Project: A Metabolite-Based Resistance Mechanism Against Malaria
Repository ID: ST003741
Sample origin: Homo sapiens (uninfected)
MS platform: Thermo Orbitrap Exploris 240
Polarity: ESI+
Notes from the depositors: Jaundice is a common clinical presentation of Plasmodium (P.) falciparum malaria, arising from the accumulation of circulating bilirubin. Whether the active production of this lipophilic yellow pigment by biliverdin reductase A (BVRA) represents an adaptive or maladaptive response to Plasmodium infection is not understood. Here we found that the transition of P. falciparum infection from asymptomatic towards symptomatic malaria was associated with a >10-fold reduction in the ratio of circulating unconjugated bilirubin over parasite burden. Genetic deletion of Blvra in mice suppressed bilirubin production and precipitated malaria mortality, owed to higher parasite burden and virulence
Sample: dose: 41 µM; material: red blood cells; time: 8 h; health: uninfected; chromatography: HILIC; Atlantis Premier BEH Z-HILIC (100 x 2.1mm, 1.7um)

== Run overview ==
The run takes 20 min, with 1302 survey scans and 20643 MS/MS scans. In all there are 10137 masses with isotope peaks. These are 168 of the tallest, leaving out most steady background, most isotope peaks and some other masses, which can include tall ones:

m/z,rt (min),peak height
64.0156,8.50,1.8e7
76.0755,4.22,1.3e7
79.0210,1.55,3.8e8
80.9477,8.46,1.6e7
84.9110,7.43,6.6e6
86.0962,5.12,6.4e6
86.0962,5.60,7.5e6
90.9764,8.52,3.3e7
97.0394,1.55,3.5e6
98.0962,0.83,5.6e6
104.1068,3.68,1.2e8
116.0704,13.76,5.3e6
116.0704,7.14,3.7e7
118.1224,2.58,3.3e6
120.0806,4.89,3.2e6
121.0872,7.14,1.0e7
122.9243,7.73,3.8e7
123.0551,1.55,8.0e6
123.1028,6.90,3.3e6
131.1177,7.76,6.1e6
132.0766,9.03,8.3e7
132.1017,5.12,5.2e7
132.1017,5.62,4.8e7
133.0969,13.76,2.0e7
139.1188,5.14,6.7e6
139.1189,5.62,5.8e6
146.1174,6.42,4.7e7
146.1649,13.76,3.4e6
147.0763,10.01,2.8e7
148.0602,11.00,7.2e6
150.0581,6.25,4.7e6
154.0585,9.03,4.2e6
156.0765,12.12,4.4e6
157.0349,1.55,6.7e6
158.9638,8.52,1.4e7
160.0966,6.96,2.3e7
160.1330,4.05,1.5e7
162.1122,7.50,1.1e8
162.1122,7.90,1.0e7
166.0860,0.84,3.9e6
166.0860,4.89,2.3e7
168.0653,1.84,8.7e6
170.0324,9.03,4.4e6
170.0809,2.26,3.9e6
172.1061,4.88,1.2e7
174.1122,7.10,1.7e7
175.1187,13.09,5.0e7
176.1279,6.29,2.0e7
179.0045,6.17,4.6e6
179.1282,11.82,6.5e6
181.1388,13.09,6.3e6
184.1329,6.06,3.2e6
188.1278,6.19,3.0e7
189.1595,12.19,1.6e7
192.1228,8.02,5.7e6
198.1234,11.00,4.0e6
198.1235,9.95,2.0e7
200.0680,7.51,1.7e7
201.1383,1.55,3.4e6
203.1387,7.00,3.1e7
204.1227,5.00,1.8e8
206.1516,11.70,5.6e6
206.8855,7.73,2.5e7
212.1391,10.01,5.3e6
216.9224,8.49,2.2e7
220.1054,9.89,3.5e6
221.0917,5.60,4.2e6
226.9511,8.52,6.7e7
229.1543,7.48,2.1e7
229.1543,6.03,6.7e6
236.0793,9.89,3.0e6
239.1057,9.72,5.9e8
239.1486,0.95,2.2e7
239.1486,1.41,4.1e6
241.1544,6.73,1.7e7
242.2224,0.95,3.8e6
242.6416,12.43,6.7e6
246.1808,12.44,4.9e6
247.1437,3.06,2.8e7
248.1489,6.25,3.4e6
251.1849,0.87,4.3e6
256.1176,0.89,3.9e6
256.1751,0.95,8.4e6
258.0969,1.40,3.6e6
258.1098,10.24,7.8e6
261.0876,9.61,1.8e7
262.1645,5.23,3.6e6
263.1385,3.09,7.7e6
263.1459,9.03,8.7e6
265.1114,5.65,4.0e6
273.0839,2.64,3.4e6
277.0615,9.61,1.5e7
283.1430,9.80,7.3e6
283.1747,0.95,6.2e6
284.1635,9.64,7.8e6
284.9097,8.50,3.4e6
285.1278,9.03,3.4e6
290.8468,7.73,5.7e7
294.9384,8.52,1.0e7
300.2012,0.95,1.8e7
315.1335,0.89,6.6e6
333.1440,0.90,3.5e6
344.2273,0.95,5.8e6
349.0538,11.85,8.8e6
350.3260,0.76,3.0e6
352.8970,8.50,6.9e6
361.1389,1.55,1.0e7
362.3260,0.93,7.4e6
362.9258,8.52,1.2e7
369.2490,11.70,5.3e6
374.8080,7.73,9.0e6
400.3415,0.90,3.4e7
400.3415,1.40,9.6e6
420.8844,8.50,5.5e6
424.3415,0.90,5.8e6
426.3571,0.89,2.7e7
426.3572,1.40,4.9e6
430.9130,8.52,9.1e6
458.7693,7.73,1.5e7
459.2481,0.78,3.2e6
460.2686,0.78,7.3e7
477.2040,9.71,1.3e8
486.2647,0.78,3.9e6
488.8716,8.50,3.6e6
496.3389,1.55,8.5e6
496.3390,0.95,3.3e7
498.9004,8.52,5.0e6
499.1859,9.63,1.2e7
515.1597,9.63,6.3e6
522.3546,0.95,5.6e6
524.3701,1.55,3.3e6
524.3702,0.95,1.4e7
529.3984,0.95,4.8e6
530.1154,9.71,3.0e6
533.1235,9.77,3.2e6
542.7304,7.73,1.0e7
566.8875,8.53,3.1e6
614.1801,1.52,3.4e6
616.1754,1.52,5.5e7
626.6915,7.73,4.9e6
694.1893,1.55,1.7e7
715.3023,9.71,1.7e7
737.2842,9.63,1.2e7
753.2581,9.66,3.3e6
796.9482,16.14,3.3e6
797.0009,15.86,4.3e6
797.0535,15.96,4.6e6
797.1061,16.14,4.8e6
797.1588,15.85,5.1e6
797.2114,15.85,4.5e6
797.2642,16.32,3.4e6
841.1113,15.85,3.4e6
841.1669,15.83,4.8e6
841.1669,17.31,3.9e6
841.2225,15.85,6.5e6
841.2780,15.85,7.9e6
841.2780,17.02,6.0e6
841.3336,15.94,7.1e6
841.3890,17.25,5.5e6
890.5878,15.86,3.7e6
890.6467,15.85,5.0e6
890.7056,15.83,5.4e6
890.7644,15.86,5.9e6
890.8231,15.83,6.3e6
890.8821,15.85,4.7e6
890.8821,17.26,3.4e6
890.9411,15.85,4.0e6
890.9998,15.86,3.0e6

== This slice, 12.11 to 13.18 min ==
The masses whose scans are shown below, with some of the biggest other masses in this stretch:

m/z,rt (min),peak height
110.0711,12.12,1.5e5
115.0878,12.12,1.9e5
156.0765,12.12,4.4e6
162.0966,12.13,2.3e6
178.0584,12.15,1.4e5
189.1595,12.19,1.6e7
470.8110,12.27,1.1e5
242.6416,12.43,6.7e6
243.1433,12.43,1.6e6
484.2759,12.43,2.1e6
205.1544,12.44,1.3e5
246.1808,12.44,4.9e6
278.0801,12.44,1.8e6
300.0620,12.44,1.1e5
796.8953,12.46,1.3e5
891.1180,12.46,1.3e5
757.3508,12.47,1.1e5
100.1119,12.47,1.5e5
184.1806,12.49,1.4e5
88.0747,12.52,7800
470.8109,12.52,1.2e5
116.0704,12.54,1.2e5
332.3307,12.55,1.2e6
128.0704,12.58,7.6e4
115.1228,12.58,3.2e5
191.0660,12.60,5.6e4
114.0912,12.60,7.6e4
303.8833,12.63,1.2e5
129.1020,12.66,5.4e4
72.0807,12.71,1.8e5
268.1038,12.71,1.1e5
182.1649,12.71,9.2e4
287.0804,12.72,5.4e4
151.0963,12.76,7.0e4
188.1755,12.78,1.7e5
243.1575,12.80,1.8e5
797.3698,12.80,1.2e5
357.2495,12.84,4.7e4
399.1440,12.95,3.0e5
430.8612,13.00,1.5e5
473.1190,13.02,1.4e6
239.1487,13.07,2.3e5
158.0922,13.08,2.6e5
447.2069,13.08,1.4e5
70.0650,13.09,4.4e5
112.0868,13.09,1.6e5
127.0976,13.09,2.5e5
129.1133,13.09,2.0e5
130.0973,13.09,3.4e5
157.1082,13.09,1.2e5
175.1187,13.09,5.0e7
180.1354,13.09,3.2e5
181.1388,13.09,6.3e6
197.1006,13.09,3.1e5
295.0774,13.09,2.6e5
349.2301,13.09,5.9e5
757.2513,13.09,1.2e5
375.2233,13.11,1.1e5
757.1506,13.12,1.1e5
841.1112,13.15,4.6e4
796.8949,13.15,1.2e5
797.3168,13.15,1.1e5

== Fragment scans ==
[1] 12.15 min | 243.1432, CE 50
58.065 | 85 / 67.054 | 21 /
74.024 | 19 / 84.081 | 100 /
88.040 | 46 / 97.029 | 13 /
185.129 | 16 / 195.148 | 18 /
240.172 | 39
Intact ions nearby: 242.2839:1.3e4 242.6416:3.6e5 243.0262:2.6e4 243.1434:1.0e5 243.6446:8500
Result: Low-mass fragments fit 88.040 C3H6NO2+, 84.081 C5H10N+, 74.024 C2H4NO2+, 58.065 C3H8N+.

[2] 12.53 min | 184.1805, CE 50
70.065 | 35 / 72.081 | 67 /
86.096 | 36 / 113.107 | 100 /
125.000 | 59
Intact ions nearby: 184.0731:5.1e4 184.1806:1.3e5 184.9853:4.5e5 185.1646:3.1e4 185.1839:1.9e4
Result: Ion formula C10H22N3+; adduct and structure open. (p = 0.99).
Assigned peaks: m/z 70.065 C4H8N+; m/z 72.081 C4H10N+; m/z 86.096 C5H12N+ (loss of C5H10N2); m/z 113.107 C6H13N2+ (loss of C4H9N)

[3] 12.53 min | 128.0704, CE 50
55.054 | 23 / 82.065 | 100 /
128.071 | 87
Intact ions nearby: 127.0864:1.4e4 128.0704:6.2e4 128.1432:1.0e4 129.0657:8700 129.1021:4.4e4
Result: Ion formula C6H10NO2+; adduct and structure open. (p = 1.00).
Chance of each structure: O=C(O)C1=NCCCC1 as [M+H]+ 31%; Isoguvacine, O=C(O)C1=CCNCC1 as [M+H]+ 7%; O=C(O)C1CCC(O)CN1 as [M+H-H2O]+ 4%; 4-Methylene-proline, C=C1CNC(C(=O)O)C1 as [M+H]+ 4%; none of these 54%
Assigned peaks: m/z 55.054 C4H7+ (loss of C2H3NO2); m/z 82.065 C5H8N+ (loss of CH2O2); m/z 128.071 C6H10NO2+ precursor

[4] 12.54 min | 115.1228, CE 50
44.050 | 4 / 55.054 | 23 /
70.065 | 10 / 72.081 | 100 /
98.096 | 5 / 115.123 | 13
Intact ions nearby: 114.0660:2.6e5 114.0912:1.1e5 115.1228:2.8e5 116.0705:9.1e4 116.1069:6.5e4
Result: Ion C6H15N2+, likely [M+H]+ of C6H14N2; structure open. (p = 0.74).
Chance of each structure for C6H14N2 [M+H]+: 2,4,5-trimethylimidazolidine, CC1NC(C)C(C)N1 5%; 2-methyl-1,3-diazepane, CC1NCCCCN1 4%; N'-ethenylbutane-1,4-diamine, C=CNCCCCN 4%; 2-(aziridin-1-yl)-2-methylpropan-1-amine, CC(C)(CN)N1CC1 3%; none of these 84%
Assigned peaks: m/z 55.054 C4H7+ (loss of C2H8N2); m/z 70.065 C4H8N+ (loss of C2H7N); m/z 72.081 C4H10N+ (loss of C2H5N); m/z 98.096 C6H12N+ (loss of NH3); m/z 115.123 C6H15N2+ precursor

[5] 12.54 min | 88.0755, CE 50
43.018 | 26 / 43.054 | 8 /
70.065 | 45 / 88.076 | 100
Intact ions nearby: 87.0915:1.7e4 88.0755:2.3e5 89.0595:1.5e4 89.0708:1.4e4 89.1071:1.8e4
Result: Ion C4H10NO+, likely [M+H]+ of C4H9NO; structure open. (p = 0.93).
Assigned peaks: m/z 43.018 C2H3O+ (loss of C2H7N); m/z 43.054 C3H7+ (loss of CH3NO); m/z 70.065 C4H8N+ (loss of H2O); m/z 88.076 C4H10NO+ precursor

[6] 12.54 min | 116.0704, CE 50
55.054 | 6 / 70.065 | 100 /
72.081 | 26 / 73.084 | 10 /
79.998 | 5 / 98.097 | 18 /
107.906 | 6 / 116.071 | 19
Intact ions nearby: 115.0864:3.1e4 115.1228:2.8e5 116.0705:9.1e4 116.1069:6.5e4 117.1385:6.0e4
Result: Proline, O=C(O)C1CCCN1; C5H9NO2, [M+H]+. No standard was run. (p = 0.93). Likely class: Carboxylic acids and derivatives.
Chance of each structure for C5H9NO2 [M+H]+: Proline, O=C(O)C1CCCN1 93%; none of these 7%
Assigned peaks: m/z 55.054 C4H7+ (loss of CH3NO2); m/z 70.065 C4H8N+ pyrrolinium (proline/pyrrolidine immonium); m/z 72.081 C4H10N+ (loss of CO2); m/z 116.071 C5H10NO2+ precursor

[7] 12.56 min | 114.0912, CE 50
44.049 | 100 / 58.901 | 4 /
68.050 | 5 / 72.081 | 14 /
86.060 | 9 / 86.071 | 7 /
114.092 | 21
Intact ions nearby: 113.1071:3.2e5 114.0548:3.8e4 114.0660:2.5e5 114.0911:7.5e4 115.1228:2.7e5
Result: Ion formula C6H12NO+; adduct and structure open. (p = 0.97).
Assigned peaks: m/z 44.049 C2H6N+ (loss of C4H6O); m/z 68.050 C4H6N+ (loss of C2H6O); m/z 72.081 C4H10N+ (loss of C2H2O); m/z 86.060 C4H8NO+ (loss of C2H4); m/z 114.092 C6H12NO+ precursor

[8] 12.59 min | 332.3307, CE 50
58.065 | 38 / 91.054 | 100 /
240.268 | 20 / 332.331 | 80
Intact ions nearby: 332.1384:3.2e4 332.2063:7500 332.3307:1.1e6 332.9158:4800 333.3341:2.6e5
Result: Ion formula C23H42N+; adduct and structure open. (p = 1.00). Likely class: Benzene and substituted derivatives.
Assigned peaks: m/z 58.065 C3H8N+; m/z 91.054 C7H7+; m/z 240.268 C16H34N+ (loss of C7H8); m/z 332.331 C23H42N+ precursor

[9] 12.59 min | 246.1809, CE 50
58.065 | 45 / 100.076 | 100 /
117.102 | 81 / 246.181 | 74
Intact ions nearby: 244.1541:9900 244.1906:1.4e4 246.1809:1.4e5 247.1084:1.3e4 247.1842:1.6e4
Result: Ion formula C11H24N3O3+; adduct and structure open. (p = 0.95).
Assigned peaks: m/z 58.065 C3H8N+; m/z 100.076 C5H10NO+; m/z 117.102 C5H13N2O+; m/z 246.181 C11H24N3O3+ precursor

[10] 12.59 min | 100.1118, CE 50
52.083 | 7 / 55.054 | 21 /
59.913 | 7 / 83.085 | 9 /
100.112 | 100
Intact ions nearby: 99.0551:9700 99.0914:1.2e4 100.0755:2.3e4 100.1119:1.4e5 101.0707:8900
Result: Ion formula C6H14N+; adduct and structure open. (p = 1.00).
Assigned peaks: m/z 55.054 C4H7+ (loss of C2H7N); m/z 83.085 C6H11+ (loss of NH3); m/z 100.112 C6H14N+ precursor

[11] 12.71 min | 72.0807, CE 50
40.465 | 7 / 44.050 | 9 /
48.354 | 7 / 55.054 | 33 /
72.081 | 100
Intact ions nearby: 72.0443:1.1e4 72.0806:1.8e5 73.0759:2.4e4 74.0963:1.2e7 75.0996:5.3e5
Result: Ion C4H10N+, likely [M+H]+ of C4H9N; structure open. (p = 0.88).
Chance of each structure: Pyrrolidine, C1CCNC1 as [M+H]+ 22%; 1-aminobutan-2-ol, CCC(O)CN as [M+H-H2O]+ 3%; none of these 75%
Assigned peaks: m/z 44.050 C2H6N+ (loss of C2H4); m/z 55.054 C4H7+ (loss of NH3); m/z 72.081 C4H10N+ precursor

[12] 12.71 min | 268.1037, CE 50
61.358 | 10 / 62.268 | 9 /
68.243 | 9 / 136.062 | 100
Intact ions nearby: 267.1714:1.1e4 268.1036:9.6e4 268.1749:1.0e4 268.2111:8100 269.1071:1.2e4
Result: Ion formula C10H14N5O4+; adduct and structure open. This scan alone may not settle the call. (p = 0.97).
Chance of each structure for C10H13N5O4 [M+H]+: 2-(hydroxymethyl)-5-(2-imino-1H-purin-9-yl)oxolane-3,4-diol, N=c1nc2c(c[nH]1)ncn2C1OC(CO)C(O)C1O 14%; 2-(6-aminopurin-9-yl)oxane-3,4,5-triol, Nc1ncnc2c1ncn2C1OCC(O)C(O)C1O 4%; Nc1nncc2c1ncn2C1OC(CO)C(O)C1O 4%; Adenosine, Nc1ncnc2c1ncn2C1OC(CO)C(O)C1O 4%; none of these 74%
Assigned peaks: m/z 136.062 C5H6N5+

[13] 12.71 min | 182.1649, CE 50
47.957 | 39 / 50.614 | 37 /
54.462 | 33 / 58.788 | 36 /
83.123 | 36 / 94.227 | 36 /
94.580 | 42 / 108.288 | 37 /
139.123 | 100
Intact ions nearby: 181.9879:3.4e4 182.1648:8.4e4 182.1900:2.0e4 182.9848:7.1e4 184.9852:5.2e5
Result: Ion formula C10H20N3+; adduct and structure open. This scan alone may not settle the call. Some main peaks are unassigned, so the spectrum may be mixed.

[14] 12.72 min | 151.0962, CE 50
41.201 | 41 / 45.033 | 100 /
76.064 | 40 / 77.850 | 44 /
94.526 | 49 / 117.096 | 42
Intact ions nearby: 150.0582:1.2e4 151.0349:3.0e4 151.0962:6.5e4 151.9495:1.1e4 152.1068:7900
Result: Ion C6H15O4+, likely [M+H]+ of C6H14O4; structure open. Some main peaks are unassigned, so the spectrum may be mixed.

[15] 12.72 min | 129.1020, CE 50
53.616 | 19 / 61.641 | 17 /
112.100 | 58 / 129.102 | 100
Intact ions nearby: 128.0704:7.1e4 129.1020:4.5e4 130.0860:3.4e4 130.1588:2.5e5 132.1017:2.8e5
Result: Ion formula C6H13N2O+; adduct and structure open. This scan alone may not settle the call. (p = 0.97).
Chance of each structure for C6H12N2O [M+H]+: 1-oxido-4-aza-1-azoniabicyclo[2.2.2]octane, [O-][N+]12CCN(CC1)CC2 32%; none of these 68%

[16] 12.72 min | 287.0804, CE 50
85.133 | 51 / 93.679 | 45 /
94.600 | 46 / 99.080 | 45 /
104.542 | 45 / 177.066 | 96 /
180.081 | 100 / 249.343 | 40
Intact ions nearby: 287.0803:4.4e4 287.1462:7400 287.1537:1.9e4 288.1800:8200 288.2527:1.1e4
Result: Tentative composition C9H21O6P2+. This scan alone may not settle the call.

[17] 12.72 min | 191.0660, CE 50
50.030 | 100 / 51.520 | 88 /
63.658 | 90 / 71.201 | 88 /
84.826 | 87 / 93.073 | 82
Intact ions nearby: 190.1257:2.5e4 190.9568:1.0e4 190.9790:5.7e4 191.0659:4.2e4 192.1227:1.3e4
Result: Tentative composition C6H11N2O5+. This scan alone may not settle the call. Some main peaks are unassigned, so the spectrum may be mixed. The spectrum may be mixed.

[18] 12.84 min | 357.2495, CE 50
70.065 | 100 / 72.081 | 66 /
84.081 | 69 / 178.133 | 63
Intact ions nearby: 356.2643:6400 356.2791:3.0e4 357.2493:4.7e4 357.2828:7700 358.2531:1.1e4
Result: Tentative composition C17H33N4O4+. The call may need more than this one scan. (p = 0.74).
Assigned peaks: m/z 70.065 C4H8N+; m/z 72.081 C4H10N+; m/z 84.081 C5H10N+; m/z 178.133 C10H16N3+

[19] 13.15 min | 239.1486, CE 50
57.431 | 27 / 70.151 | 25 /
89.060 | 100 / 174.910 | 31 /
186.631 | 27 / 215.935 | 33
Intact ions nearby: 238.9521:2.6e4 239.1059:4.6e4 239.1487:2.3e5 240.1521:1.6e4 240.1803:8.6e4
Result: Ion formula C10H23O6+; adduct and structure open. Some main peaks are unassigned, so the spectrum may be mixed.

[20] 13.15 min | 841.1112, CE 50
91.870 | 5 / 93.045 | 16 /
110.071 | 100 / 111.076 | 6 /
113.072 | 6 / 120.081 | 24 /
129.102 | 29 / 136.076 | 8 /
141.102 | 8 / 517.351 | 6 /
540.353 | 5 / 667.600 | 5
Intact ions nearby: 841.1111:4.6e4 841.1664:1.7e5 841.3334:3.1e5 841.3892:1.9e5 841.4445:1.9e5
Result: Low-mass fragments fit 141.102 C7H13N2O+, 136.076 C8H10NO+, 129.102 C6H13N2O+, 120.081 C8H10N+, 110.071 C5H8N3+, 93.045 C5H5N2+. The spectrum may be mixed.

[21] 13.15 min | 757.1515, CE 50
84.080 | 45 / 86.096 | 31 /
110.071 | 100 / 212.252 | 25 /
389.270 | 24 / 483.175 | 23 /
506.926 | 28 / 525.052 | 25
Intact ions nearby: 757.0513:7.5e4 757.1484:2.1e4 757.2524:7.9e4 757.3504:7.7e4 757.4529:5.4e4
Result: Low-mass fragments fit 110.071 C5H8N3+, 86.096 C5H12N+, 84.080 C5H10N+. The spectrum may be mixed.

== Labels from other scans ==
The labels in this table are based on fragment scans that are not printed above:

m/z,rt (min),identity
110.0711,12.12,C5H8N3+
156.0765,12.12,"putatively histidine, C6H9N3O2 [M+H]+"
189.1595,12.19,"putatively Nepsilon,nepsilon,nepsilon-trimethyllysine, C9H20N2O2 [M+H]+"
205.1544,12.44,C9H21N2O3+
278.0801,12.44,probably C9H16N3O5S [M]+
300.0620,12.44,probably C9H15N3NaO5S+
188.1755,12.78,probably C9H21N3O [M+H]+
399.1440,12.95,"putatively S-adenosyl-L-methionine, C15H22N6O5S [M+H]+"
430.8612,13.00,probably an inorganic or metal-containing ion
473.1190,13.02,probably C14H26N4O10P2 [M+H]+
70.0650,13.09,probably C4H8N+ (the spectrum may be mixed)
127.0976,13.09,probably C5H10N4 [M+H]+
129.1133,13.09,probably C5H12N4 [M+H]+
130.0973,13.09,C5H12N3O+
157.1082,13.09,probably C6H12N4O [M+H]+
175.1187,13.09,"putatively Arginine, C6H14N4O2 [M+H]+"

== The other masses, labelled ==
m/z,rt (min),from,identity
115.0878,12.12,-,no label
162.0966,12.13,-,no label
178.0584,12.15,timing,probably [M+Na]+ of the molecule that gives 156.0765 (putatively histidine)
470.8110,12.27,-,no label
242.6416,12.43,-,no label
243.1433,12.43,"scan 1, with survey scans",probably an isotope peak of 242.6416
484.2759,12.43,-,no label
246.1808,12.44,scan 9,C11H24N3O3+
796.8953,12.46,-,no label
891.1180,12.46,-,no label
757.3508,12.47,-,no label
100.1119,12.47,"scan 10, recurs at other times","C6H14N+ (perhaps background, or a peak's tail)"
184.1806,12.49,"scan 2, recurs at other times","C10H22N3+ (perhaps background, or a peak's tail)"
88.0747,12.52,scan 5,probably C4H9NO [M+H]+
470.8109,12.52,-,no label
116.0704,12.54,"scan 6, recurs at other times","Proline, C5H9NO2 [M+H]+ (perhaps background, or a peak's tail)"
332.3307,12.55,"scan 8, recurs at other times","C23H42N+ (perhaps background, or a peak's tail)"
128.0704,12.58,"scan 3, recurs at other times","C6H10NO2+ (perhaps background, or a peak's tail)"
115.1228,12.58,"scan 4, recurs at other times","probably C6H14N2 [M+H]+ (perhaps background, or a peak's tail)"
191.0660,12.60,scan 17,tentatively C6H11N2O5+ (the spectrum may be mixed)
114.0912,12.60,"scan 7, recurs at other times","C6H12NO+ (perhaps background, or a peak's tail)"
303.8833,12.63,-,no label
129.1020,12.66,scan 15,probably C6H13N2O+
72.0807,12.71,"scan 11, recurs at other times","probably C4H9N [M+H]+ (perhaps background, or a peak's tail)"
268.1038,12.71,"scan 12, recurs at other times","probably C10H14N5O4+ (perhaps background, or a peak's tail)"
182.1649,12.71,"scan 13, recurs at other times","probably C10H20N3+ (the spectrum may be mixed) (perhaps background, or a peak's tail)"
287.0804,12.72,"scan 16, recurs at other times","tentatively C9H21O6P2+ (perhaps background, or a peak's tail)"
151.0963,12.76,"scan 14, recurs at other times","probably C6H14O4 [M+H]+ (the spectrum may be mixed) (perhaps background, or a peak's tail)"
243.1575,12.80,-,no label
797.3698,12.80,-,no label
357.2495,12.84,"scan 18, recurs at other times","tentatively C17H33N4O4+ (perhaps background, or a peak's tail)"
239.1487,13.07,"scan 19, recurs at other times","probably C10H23O6+ (the spectrum may be mixed) (perhaps background, or a peak's tail)"
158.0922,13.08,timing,probably [M+H-NH3]+ of the molecule that gives 175.1187 (putatively Arginine)
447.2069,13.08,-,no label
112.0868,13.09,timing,probably [M+H-NH3]+ of the molecule that gives 129.1133 (C5H12N4)
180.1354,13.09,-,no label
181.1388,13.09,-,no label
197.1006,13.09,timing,probably [M+Na]+ of the molecule that gives 175.1187 (putatively Arginine)
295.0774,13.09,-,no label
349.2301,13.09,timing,probably [2M+H]+ of the molecule that gives 175.1187 (putatively Arginine)
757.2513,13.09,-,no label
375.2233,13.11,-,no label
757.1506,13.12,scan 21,no label
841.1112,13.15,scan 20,no label
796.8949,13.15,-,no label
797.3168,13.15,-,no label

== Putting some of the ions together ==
- At 12.12 min, 2 masses probably come from one molecule, putatively histidine (C6H9N3O2): 156.0765 [M+H]+ and 178.0584 [M+Na]+.
- At 13.09 min, 4 masses probably come from one molecule, putatively Arginine (C6H14N4O2): 175.1187 [M+H]+, 197.1006 [M+Na]+, 349.2301 [2M+H]+ and 158.0922 [M+H-NH3]+.
- At 13.09 min, 2 masses probably come from one molecule, C5H12N4: 129.1133 [M+H]+ and 112.0868 [M+H-NH3]+.